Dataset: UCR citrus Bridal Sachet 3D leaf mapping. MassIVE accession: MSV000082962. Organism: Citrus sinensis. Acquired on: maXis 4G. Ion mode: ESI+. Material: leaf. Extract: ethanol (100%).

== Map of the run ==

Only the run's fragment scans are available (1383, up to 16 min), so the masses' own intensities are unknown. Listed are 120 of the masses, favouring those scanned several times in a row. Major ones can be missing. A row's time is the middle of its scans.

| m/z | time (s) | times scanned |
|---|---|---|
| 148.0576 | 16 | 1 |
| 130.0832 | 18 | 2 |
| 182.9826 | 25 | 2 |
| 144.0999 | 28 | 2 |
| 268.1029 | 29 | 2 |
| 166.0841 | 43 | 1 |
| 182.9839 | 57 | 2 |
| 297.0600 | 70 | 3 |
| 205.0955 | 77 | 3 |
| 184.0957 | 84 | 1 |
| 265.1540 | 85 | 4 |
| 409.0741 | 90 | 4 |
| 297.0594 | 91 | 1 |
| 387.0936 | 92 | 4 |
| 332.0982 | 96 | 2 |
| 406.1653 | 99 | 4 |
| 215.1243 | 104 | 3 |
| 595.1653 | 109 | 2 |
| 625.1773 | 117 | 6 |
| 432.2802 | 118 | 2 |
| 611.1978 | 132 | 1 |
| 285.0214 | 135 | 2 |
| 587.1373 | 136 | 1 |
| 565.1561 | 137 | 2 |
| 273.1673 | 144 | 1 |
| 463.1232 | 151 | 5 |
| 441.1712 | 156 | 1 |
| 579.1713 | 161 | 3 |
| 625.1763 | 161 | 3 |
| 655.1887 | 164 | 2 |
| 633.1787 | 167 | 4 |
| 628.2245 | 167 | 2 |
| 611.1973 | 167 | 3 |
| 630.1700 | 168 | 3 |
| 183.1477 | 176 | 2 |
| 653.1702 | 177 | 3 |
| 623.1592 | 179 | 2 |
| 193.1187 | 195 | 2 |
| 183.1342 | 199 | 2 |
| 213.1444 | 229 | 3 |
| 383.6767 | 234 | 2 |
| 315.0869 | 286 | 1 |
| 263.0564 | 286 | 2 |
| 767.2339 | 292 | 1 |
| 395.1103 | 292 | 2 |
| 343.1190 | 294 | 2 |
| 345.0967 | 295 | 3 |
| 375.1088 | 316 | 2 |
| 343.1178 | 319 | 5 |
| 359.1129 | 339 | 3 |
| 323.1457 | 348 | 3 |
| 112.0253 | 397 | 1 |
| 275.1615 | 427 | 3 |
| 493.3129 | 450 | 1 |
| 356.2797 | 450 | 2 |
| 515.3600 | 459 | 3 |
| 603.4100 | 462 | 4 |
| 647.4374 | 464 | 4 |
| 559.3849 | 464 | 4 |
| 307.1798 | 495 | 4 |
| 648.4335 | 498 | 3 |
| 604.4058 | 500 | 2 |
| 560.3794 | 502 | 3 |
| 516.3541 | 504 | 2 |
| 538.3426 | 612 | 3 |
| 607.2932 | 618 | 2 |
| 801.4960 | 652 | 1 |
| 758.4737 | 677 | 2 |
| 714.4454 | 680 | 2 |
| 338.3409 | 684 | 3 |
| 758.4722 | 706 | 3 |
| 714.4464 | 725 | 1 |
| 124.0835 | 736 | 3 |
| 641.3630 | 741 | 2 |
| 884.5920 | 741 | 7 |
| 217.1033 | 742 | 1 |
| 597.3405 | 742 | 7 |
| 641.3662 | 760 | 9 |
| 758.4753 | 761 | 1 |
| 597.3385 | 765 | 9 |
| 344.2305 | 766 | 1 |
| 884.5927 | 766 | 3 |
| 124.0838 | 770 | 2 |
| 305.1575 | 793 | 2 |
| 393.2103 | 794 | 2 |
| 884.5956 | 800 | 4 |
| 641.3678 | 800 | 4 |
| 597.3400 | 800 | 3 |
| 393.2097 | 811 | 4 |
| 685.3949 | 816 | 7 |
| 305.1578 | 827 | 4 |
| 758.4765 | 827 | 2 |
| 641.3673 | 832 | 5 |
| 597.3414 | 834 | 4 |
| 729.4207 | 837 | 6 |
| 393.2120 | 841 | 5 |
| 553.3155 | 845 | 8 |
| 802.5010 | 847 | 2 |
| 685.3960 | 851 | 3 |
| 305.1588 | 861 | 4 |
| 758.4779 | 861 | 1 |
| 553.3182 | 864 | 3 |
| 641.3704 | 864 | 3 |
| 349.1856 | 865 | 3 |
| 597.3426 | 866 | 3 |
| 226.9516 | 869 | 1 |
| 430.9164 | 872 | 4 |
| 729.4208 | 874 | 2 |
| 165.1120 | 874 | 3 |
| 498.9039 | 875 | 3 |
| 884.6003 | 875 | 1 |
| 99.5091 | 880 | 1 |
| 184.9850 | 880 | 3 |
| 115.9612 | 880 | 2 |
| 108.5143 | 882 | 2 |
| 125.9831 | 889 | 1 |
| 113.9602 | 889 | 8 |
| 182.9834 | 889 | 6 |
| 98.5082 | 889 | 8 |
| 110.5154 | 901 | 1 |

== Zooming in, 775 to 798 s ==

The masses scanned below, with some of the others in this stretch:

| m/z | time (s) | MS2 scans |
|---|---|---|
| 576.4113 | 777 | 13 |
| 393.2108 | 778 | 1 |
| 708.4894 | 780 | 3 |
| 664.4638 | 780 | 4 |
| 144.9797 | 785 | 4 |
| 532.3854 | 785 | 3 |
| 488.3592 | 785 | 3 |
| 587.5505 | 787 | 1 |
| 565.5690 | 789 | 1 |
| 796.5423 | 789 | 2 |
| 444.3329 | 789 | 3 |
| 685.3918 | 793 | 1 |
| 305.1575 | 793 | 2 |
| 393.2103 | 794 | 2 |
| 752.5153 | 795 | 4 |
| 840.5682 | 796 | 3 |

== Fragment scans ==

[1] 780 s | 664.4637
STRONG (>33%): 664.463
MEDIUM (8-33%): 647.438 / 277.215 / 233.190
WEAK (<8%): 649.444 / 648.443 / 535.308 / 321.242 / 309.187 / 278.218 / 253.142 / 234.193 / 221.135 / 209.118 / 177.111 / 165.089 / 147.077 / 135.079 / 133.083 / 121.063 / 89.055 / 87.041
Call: [M+NH4]+ of C34H62O11; best candidate, uncertain: Oxtoxynol-10, CC(C)(C)CC(C)(C)c1ccc(OCCOCCOCCOCCOCCOCCOCCOCCOCCOCCO)cc1. Confidence 0.60. Likely class: Benzene and substituted derivatives.
Peaks:
m/z 135.079 C9H11O+
m/z 165.089 C10H13O2+
m/z 177.111 C8H17O4+
m/z 209.118 C12H17O3+
m/z 253.142 C14H21O4+
m/z 277.215 C18H29O2+
m/z 309.187 C14H29O7+
m/z 321.242 C20H33O3+
m/z 535.308 C26H47O11+
m/z 647.438 C34H63O11+
m/z 664.463 C34H66NO11+ (precursor)
Ranked candidates for C34H62O11 [M+NH4]+:
Oxtoxynol-10, CC(C)(C)CC(C)(C)c1ccc(OCCOCCOCCOCCOCCOCCOCCOCCOCCOCCO)cc1 (60%)
CCCCCCCCc1ccc(OCCOCCOCCOCCOCCOCCOCCOCCOCCOCCO)cc1 (10%)
CCCCCC(C)(C)c1ccc(OCCOCCOCCOCCOCCOCCOCCOCCOCCOCCO)cc1 (4%)
something else (26%)

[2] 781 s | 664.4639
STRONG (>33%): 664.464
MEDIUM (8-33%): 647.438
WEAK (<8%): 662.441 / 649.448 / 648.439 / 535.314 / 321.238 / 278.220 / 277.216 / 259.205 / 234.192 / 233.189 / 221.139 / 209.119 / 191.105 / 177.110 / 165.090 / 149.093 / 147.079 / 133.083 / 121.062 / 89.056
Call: [M+NH4]+ of C34H62O11; best candidate, uncertain: Oxtoxynol-10, CC(C)(C)CC(C)(C)c1ccc(OCCOCCOCCOCCOCCOCCOCCOCCOCCOCCO)cc1. Confidence 0.61. Likely class: Benzene and substituted derivatives.
Peaks:
m/z 147.079 C10H11O+
m/z 165.090 C10H13O2+
m/z 177.110 C8H17O4+
m/z 191.105 C12H15O2+
m/z 221.139 C10H21O5+
m/z 259.205 C18H27O+
m/z 277.216 C18H29O2+
m/z 321.238 C20H33O3+
m/z 535.314 C26H47O11+
m/z 647.438 C34H63O11+
m/z 664.464 C34H66NO11+ (precursor)
Ranked candidates for C34H62O11 [M+NH4]+:
Oxtoxynol-10, CC(C)(C)CC(C)(C)c1ccc(OCCOCCOCCOCCOCCOCCOCCOCCOCCOCCO)cc1 (61%)
CCCCCCCCc1ccc(OCCOCCOCCOCCOCCOCCOCCOCCOCCOCCO)cc1 (10%)
CCCCCC(C)(C)c1ccc(OCCOCCOCCOCCOCCOCCOCCOCCOCCOCCO)cc1 (4%)
something else (25%)

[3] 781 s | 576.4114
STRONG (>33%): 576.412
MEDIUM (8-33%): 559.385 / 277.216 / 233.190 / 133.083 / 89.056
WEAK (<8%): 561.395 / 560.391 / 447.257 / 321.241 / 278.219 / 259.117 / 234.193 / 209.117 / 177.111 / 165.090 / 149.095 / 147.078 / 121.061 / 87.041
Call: Likely Anapoe-X-114, CC(C)(C)CC(C)(C)c1ccc(OCCOCCOCCOCCOCCOCCOCCOCCO)cc1 (C30H54O9, [M+NH4]+). Confidence 0.74. Likely class: Benzene and substituted derivatives.
Peaks:
m/z 149.095 C10H13O+
m/z 165.090 C10H13O2+
m/z 177.111 C8H17O4+ (piece *CCOCCOCCOCCO)
m/z 209.117 C12H17O3+
m/z 259.117 C12H19O6+
m/z 277.216 C18H29O2+ (piece *CCOCCOc1ccc(C(C)(C)CC(C)(C)C)cc1)
m/z 447.257 C22H39O9+ (piece *c1ccc(OCCOCCOCCOCCOCCOCCOCCOCCO)cc1)
m/z 559.385 C30H55O9+
m/z 576.412 C30H58NO9+ (precursor)
Ranked candidates for C30H54O9 [M+NH4]+:
Anapoe-X-114, CC(C)(C)CC(C)(C)c1ccc(OCCOCCOCCOCCOCCOCCOCCOCCO)cc1 (74%)
CCCCCCCCc1ccc(OCCOCCOCCOCCOCCOCCOCCOCCO)cc1 (4%)
something else (22%)

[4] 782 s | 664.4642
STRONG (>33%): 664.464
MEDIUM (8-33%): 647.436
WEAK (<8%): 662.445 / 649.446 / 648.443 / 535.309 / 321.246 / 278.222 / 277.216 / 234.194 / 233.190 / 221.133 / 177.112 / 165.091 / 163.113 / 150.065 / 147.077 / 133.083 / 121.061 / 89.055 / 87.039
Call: [M+NH4]+ of C34H62O11; best candidate, uncertain: Oxtoxynol-10, CC(C)(C)CC(C)(C)c1ccc(OCCOCCOCCOCCOCCOCCOCCOCCOCCOCCO)cc1. Confidence 0.60. Likely class: Benzene and substituted derivatives.
Peaks:
m/z 165.091 C10H13O2+
m/z 177.112 C8H17O4+
m/z 221.133 C17H17+
m/z 277.216 C18H29O2+
m/z 535.309 C26H47O11+
m/z 647.436 C34H63O11+
m/z 664.464 C34H66NO11+ (precursor)
Ranked candidates for C34H62O11 [M+NH4]+:
Oxtoxynol-10, CC(C)(C)CC(C)(C)c1ccc(OCCOCCOCCOCCOCCOCCOCCOCCOCCOCCO)cc1 (60%)
CCCCCCCCc1ccc(OCCOCCOCCOCCOCCOCCOCCOCCOCCOCCO)cc1 (10%)
CCCCCC(C)(C)c1ccc(OCCOCCOCCOCCOCCOCCOCCOCCOCCOCCO)cc1 (4%)
something else (26%)

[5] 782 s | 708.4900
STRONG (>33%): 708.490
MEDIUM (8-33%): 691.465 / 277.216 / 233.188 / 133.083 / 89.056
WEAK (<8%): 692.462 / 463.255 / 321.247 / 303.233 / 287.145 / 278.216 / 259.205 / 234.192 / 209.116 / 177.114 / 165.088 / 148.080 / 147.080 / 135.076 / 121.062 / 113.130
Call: Ion formula C36H70NO12+; adduct and structure open. Confidence 0.98.
Peaks:
m/z 147.080 C10H11O+
m/z 209.116 C12H17O3+
m/z 259.205 C18H27O+
m/z 277.216 C18H29O2+
m/z 287.145 C14H23O6+
m/z 303.233 C20H31O2+
m/z 463.255 C22H39O10+
m/z 691.465 C36H67O12+
m/z 708.490 C36H70NO12+ (precursor)

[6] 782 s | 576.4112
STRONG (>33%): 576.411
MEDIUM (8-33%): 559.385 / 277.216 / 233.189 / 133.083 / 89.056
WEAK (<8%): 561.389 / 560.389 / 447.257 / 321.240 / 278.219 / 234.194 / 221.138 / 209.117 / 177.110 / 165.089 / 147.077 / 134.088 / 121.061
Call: Likely Anapoe-X-114, CC(C)(C)CC(C)(C)c1ccc(OCCOCCOCCOCCOCCOCCOCCOCCO)cc1 (C30H54O9, [M+NH4]+). Confidence 0.74.
Peaks:
m/z 177.110 C8H17O4+ (piece *CCOCCOCCOCCO)
m/z 209.117 C12H17O3+
m/z 221.138 C10H21O5+ (piece *CCOCCOCCOCCOCCO)
m/z 277.216 C18H29O2+ (piece *CCOCCOc1ccc(C(C)(C)CC(C)(C)C)cc1)
m/z 447.257 C22H39O9+ (piece *c1ccc(OCCOCCOCCOCCOCCOCCOCCOCCO)cc1)
m/z 559.385 C30H55O9+
m/z 576.411 C30H58NO9+ (precursor)
Ranked candidates for C30H54O9 [M+NH4]+:
Anapoe-X-114, CC(C)(C)CC(C)(C)c1ccc(OCCOCCOCCOCCOCCOCCOCCOCCO)cc1 (74%)
CCCCCCCCc1ccc(OCCOCCOCCOCCOCCOCCOCCOCCO)cc1 (4%)
something else (22%)

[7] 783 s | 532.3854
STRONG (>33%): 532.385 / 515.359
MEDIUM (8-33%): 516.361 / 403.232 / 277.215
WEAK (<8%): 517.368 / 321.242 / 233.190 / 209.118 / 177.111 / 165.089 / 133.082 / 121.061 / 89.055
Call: Likely CC(C)(C)CC(C)(C)c1ccc(OCCOCCOCCOCCOCCOCCOCCO)cc1 (C28H50O8, [M+NH4]+). Confidence 0.76.
Peaks:
m/z 165.089 C10H13O2+
m/z 209.118 C12H17O3+
m/z 277.215 C18H29O2+ (piece *CCOCCOc1ccc(C(C)(C)CC(C)(C)C)cc1)
m/z 403.232 C20H35O8+ (piece *c1ccc(OCCOCCOCCOCCOCCOCCOCCO)cc1)
m/z 515.359 C28H51O8+
m/z 532.385 C28H54NO8+ (precursor)
Ranked candidates for C28H50O8 [M+NH4]+:
CC(C)(C)CC(C)(C)c1ccc(OCCOCCOCCOCCOCCOCCOCCO)cc1 (76%)
CCCCCC(C)(C)c1ccc(OCCOCCOCCOCCOCCOCCOCCO)cc1 (4%)
something else (20%)

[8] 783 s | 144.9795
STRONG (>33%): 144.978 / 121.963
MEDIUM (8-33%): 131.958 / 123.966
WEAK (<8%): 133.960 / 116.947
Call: Reads as inorganic or metal-containing ion. A better scan would help confirm this. Confidence 0.74.

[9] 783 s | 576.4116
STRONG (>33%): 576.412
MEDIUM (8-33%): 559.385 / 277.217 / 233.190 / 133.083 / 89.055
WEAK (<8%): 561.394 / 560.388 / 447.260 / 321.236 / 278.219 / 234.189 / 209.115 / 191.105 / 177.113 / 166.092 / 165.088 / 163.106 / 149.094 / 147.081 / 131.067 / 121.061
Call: Likely Anapoe-X-114, CC(C)(C)CC(C)(C)c1ccc(OCCOCCOCCOCCOCCOCCOCCOCCO)cc1 (C30H54O9, [M+NH4]+). Confidence 0.74.
Peaks:
m/z 147.081 C10H11O+
m/z 149.094 C10H13O+
m/z 177.113 C8H17O4+ (piece *CCOCCOCCOCCO)
m/z 191.105 C12H15O2+
m/z 209.115 C12H17O3+
m/z 277.217 C18H29O2+ (piece *CCOCCOc1ccc(C(C)(C)CC(C)(C)C)cc1)
m/z 447.260 C22H39O9+ (piece *c1ccc(OCCOCCOCCOCCOCCOCCOCCOCCO)cc1)
m/z 559.385 C30H55O9+
m/z 576.412 C30H58NO9+ (precursor)
Ranked candidates for C30H54O9 [M+NH4]+:
Anapoe-X-114, CC(C)(C)CC(C)(C)c1ccc(OCCOCCOCCOCCOCCOCCOCCOCCO)cc1 (74%)
CCCCCCCCc1ccc(OCCOCCOCCOCCOCCOCCOCCOCCO)cc1 (4%)
something else (22%)

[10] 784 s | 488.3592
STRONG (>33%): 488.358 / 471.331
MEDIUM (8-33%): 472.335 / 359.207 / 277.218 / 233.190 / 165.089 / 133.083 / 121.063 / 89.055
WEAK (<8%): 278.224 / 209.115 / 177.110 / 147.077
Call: Likely CC(C)(C)CC(C)(C)c1ccc(OCCOCCOCCOCCOCCOCCO)cc1 (C26H46O7, [M+NH4]+). Confidence 0.73. Likely class: Benzene and substituted derivatives. A better scan would help confirm this.
Peaks:
m/z 165.089 C10H13O2+
m/z 209.115 C12H17O3+
m/z 359.207 C18H31O7+ (piece *c1ccc(OCCOCCOCCOCCOCCOCCO)cc1)
m/z 471.331 C26H47O7+
m/z 488.358 C26H50NO7+ (precursor)
Ranked candidates for C26H46O7 [M+NH4]+:
CC(C)(C)CC(C)(C)c1ccc(OCCOCCOCCOCCOCCOCCO)cc1 (73%)
something else (27%)

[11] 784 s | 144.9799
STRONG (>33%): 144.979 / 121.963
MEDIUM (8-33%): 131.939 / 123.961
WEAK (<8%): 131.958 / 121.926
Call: Reads as inorganic or metal-containing ion. A better scan would help confirm this. Confidence 0.72.

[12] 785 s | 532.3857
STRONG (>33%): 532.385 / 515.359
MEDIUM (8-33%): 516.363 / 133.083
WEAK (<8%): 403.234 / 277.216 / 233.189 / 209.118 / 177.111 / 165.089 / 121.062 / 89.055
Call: Likely CC(C)(C)CC(C)(C)c1ccc(OCCOCCOCCOCCOCCOCCOCCO)cc1 (C28H50O8, [M+NH4]+). Confidence 0.76. Likely class: Benzene and substituted derivatives.
Peaks:
m/z 165.089 C10H13O2+
m/z 209.118 C12H17O3+
m/z 277.216 C18H29O2+ (piece *CCOCCOc1ccc(C(C)(C)CC(C)(C)C)cc1)
m/z 403.234 C20H35O8+ (piece *c1ccc(OCCOCCOCCOCCOCCOCCOCCO)cc1)
m/z 515.359 C28H51O8+
m/z 532.385 C28H54NO8+ (precursor)
Ranked candidates for C28H50O8 [M+NH4]+:
CC(C)(C)CC(C)(C)c1ccc(OCCOCCOCCOCCOCCOCCOCCO)cc1 (76%)
CCCCCC(C)(C)c1ccc(OCCOCCOCCOCCOCCOCCOCCO)cc1 (4%)
something else (20%)

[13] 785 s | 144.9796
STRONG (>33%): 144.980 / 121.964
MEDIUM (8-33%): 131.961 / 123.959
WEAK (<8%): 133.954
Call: Reads as inorganic or metal-containing ion. A better scan would help confirm this. Confidence 0.71.

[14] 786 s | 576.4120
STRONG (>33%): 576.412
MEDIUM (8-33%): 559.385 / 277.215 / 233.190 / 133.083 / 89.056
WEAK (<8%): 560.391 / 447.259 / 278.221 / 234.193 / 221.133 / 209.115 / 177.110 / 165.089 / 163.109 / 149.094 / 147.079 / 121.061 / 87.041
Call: Likely Anapoe-X-114, CC(C)(C)CC(C)(C)c1ccc(OCCOCCOCCOCCOCCOCCOCCOCCO)cc1 (C30H54O9, [M+NH4]+). Confidence 0.74. Likely class: Benzene and substituted derivatives.
Peaks:
m/z 147.079 C10H11O+
m/z 149.094 C10H13O+
m/z 165.089 C10H13O2+
m/z 177.110 C8H17O4+ (piece *CCOCCOCCOCCO)
m/z 209.115 C12H17O3+
m/z 221.133 C17H17+
m/z 277.215 C18H29O2+ (piece *CCOCCOc1ccc(C(C)(C)CC(C)(C)C)cc1)
m/z 447.259 C22H39O9+ (piece *c1ccc(OCCOCCOCCOCCOCCOCCOCCOCCO)cc1)
m/z 559.385 C30H55O9+
m/z 576.412 C30H58NO9+ (precursor)
Ranked candidates for C30H54O9 [M+NH4]+:
Anapoe-X-114, CC(C)(C)CC(C)(C)c1ccc(OCCOCCOCCOCCOCCOCCOCCOCCO)cc1 (74%)
CCCCCCCCc1ccc(OCCOCCOCCOCCOCCOCCOCCOCCO)cc1 (4%)
something else (22%)

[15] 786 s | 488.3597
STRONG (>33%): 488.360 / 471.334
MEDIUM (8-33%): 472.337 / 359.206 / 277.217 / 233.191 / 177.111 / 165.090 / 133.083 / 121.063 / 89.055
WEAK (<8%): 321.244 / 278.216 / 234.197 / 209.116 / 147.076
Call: Likely CC(C)(C)CC(C)(C)c1ccc(OCCOCCOCCOCCOCCOCCO)cc1 (C26H46O7, [M+NH4]+). Confidence 0.75. Likely class: Benzene and substituted derivatives.
Peaks:
m/z 165.090 C10H13O2+
m/z 209.116 C12H17O3+
m/z 359.206 C18H31O7+ (piece *c1ccc(OCCOCCOCCOCCOCCOCCO)cc1)
m/z 471.334 C26H47O7+
Ranked candidates for C26H46O7 [M+NH4]+:
CC(C)(C)CC(C)(C)c1ccc(OCCOCCOCCOCCOCCOCCO)cc1 (75%)
something else (25%)

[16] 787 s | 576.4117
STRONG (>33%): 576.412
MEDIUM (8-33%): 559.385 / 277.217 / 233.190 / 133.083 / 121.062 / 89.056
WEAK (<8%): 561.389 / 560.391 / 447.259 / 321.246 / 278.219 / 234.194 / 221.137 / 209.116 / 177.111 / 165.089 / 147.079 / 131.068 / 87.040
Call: Likely Anapoe-X-114, CC(C)(C)CC(C)(C)c1ccc(OCCOCCOCCOCCOCCOCCOCCOCCO)cc1 (C30H54O9, [M+NH4]+). Confidence 0.74. Likely class: Benzene and substituted derivatives.
Peaks:
m/z 131.068 C6H11O3+
m/z 147.079 C10H11O+
m/z 165.089 C10H13O2+
m/z 177.111 C8H17O4+ (piece *CCOCCOCCOCCO)
m/z 209.116 C12H17O3+
m/z 221.137 C10H21O5+ (piece *CCOCCOCCOCCOCCO)
m/z 277.217 C18H29O2+ (piece *CCOCCOc1ccc(C(C)(C)CC(C)(C)C)cc1)
m/z 447.259 C22H39O9+ (piece *c1ccc(OCCOCCOCCOCCOCCOCCOCCOCCO)cc1)
m/z 559.385 C30H55O9+
m/z 576.412 C30H58NO9+ (precursor)
Ranked candidates for C30H54O9 [M+NH4]+:
Anapoe-X-114, CC(C)(C)CC(C)(C)c1ccc(OCCOCCOCCOCCOCCOCCOCCOCCO)cc1 (74%)
CCCCCCCCc1ccc(OCCOCCOCCOCCOCCOCCOCCOCCO)cc1 (4%)
something else (22%)

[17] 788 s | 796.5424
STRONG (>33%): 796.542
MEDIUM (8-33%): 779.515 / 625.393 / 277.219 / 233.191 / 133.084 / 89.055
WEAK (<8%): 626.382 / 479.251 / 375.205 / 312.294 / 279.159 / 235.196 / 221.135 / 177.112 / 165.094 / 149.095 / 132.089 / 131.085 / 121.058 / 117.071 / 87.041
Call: Ion formula C40H78NO14+; adduct and structure open. A better scan would help confirm this.

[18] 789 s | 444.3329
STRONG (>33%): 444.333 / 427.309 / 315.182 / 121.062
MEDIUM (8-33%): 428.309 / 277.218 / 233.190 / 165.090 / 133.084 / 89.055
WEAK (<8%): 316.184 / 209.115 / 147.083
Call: Ion formula C24H46NO6+; adduct and structure open. A better scan would help confirm this.

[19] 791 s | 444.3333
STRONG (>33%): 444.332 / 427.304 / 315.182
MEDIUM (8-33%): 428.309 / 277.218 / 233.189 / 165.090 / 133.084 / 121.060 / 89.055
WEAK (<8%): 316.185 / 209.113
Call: [M+NH4]+ of C24H42O6; a weak lead is CC(C)(C)CC(C)(C)c1ccc(OCCOCCOCCOCCOCCO)cc1 or something close to it. Confidence 0.52. Likely class: Benzene and substituted derivatives.
Peaks:
m/z 165.090 C10H13O2+
m/z 315.182 C16H27O6+
m/z 427.304 C24H43O6+
m/z 444.332 C24H46NO6+ (precursor)
Ranked candidates for C24H42O6 [M+NH4]+:
CC(C)(C)CC(C)(C)c1ccc(OCCOCCOCCOCCOCCO)cc1 (42%)
something else (58%)

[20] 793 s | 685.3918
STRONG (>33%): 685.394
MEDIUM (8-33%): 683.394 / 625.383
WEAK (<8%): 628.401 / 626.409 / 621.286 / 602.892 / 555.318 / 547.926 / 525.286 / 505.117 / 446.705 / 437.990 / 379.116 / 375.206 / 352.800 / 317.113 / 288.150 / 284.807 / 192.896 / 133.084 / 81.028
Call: Ion formula C34H62KO11+; adduct and structure open. This ion alone may not settle the call.

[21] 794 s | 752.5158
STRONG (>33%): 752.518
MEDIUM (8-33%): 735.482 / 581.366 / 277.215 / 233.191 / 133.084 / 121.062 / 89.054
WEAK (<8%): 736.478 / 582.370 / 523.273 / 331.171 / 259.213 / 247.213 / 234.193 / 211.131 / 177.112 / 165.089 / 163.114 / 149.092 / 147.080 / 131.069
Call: [M+NH4]+ of C38H70O13; a weak lead is CC(C)(C)CC(C)(C)c1ccc(OCCOCCOCCOCCOCCOCCOCCOCCOCCOCCOCCOCCO)cc1 or something close to it. Confidence 0.51.
Peaks:
m/z 131.069 C6H11O3+
m/z 147.080 C10H11O+
m/z 165.089 C10H13O2+
m/z 177.112 C8H17O4+
m/z 211.131 C12H19O3+
m/z 277.215 C18H29O2+
m/z 523.273 C24H43O12+
m/z 735.482 C38H71O13+
m/z 736.478 C37H70NO13+
m/z 752.518 C38H74NO13+ (precursor)
Ranked candidates for C38H70O13 [M+NH4]+:
CC(C)(C)CC(C)(C)c1ccc(OCCOCCOCCOCCOCCOCCOCCOCCOCCOCCOCCOCCO)cc1 (24%)
CCCCCCCCc1ccc(OCCOCCOCCOCCOCCOCCOCCOCCOCCOCCOCCOCCO)cc1 (8%)
something else (68%)

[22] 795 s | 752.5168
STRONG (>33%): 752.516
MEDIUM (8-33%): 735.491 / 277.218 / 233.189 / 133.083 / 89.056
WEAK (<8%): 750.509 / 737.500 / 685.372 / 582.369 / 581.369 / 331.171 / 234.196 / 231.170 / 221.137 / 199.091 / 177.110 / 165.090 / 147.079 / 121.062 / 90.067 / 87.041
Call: [M+NH4]+ of C38H70O13; a weak lead is CC(C)(C)CC(C)(C)c1ccc(OCCOCCOCCOCCOCCOCCOCCOCCOCCOCCOCCOCCO)cc1 or something close to it. Confidence 0.51.
Peaks:
m/z 147.079 C10H11O+
m/z 165.090 C10H13O2+
m/z 177.110 C8H17O4+
m/z 221.137 C10H21O5+
m/z 277.218 C18H29O2+
m/z 735.491 C38H71O13+
Ranked candidates for C38H70O13 [M+NH4]+:
CC(C)(C)CC(C)(C)c1ccc(OCCOCCOCCOCCOCCOCCOCCOCCOCCOCCOCCOCCO)cc1 (45%)
CCCCCCCCc1ccc(OCCOCCOCCOCCOCCOCCOCCOCCOCCOCCOCCOCCO)cc1 (12%)
something else (43%)

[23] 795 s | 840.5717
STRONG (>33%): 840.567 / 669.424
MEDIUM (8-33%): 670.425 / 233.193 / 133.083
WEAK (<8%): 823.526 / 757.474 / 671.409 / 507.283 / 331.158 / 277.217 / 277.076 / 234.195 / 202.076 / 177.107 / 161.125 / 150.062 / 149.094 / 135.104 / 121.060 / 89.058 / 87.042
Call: Ion formula C42H82NO15+; adduct and structure open. A better scan would help confirm this.

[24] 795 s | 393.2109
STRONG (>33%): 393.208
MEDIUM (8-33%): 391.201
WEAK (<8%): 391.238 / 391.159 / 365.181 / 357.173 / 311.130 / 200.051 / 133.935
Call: Ion formula C16H34NaO9+; adduct and structure open. This ion alone may not settle the call.

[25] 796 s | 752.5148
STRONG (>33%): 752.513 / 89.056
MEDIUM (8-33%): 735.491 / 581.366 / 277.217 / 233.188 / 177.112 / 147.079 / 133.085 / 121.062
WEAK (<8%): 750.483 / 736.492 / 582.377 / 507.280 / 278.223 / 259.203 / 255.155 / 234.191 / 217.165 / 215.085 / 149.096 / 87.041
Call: Ion formula C38H74NO13+; adduct and structure open. Confidence 0.99.
Peaks:
m/z 147.079 C10H11O+
m/z 149.096 C10H13O+
m/z 177.112 C8H17O4+
m/z 215.085 C17H11+
m/z 259.203 C18H27O+
m/z 277.217 C18H29O2+
m/z 507.280 C24H43O11+
m/z 582.377 C28H56NO11+
m/z 735.491 C38H71O13+
m/z 752.513 C38H74NO13+ (precursor)

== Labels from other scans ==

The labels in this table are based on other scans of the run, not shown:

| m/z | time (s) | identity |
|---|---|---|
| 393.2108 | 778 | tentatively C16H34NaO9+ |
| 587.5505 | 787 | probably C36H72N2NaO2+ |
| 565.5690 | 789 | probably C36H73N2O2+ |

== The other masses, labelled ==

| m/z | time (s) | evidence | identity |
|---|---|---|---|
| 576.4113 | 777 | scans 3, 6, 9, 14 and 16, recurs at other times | likely Anapoe-X-114, C30H54O9 [M+NH4]+, usually a lab contaminant (perhaps background, or a peak's tail) |
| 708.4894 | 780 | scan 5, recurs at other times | C36H70NO12+ (perhaps background, or a peak's tail) |
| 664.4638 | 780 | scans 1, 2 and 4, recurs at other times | tentatively Oxtoxynol-10, C34H62O11 [M+NH4]+, usually a lab contaminant (perhaps background, or a peak's tail) |
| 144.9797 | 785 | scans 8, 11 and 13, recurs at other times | probably an inorganic or metal-containing ion (perhaps background, or a peak's tail) |
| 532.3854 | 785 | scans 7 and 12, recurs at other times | likely CC(C)(C)CC(C)(C)c1ccc(OCCOCCOCCOCCOCCOCCOCCO)cc1, C28H50O8 [M+NH4]+, usually a lab contaminant (perhaps background, or a peak's tail) |
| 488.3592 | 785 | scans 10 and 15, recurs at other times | likely CC(C)(C)CC(C)(C)c1ccc(OCCOCCOCCOCCOCCOCCO)cc1, C26H46O7 [M+NH4]+, usually a lab contaminant (perhaps background, or a peak's tail) |
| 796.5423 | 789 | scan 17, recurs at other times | probably C40H78NO14+ (perhaps background, or a peak's tail) |
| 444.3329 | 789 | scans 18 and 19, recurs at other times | tentatively CC(C)(C)CC(C)(C)c1ccc(OCCOCCOCCOCCOCCO)cc1 or an isomer, C24H42O6 [M+NH4]+, usually a lab contaminant (perhaps background, or a peak's tail) |
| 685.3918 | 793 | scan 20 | probably C34H62KO11+, in a PEG-type series, so probably a contaminant |
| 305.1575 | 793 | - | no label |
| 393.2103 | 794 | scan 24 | probably C16H34NaO9+ |
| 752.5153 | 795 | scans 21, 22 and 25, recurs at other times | tentatively CC(C)(C)CC(C)(C)c1ccc(OCCOCCOCCOCCOCCOCCOCCOCCOCCOCCOCCOCCO)cc1 or an isomer, C38H70O13 [M+NH4]+, usually a lab contaminant (perhaps background, or a peak's tail) |
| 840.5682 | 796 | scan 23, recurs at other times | probably C42H82NO15+ (perhaps background, or a peak's tail) |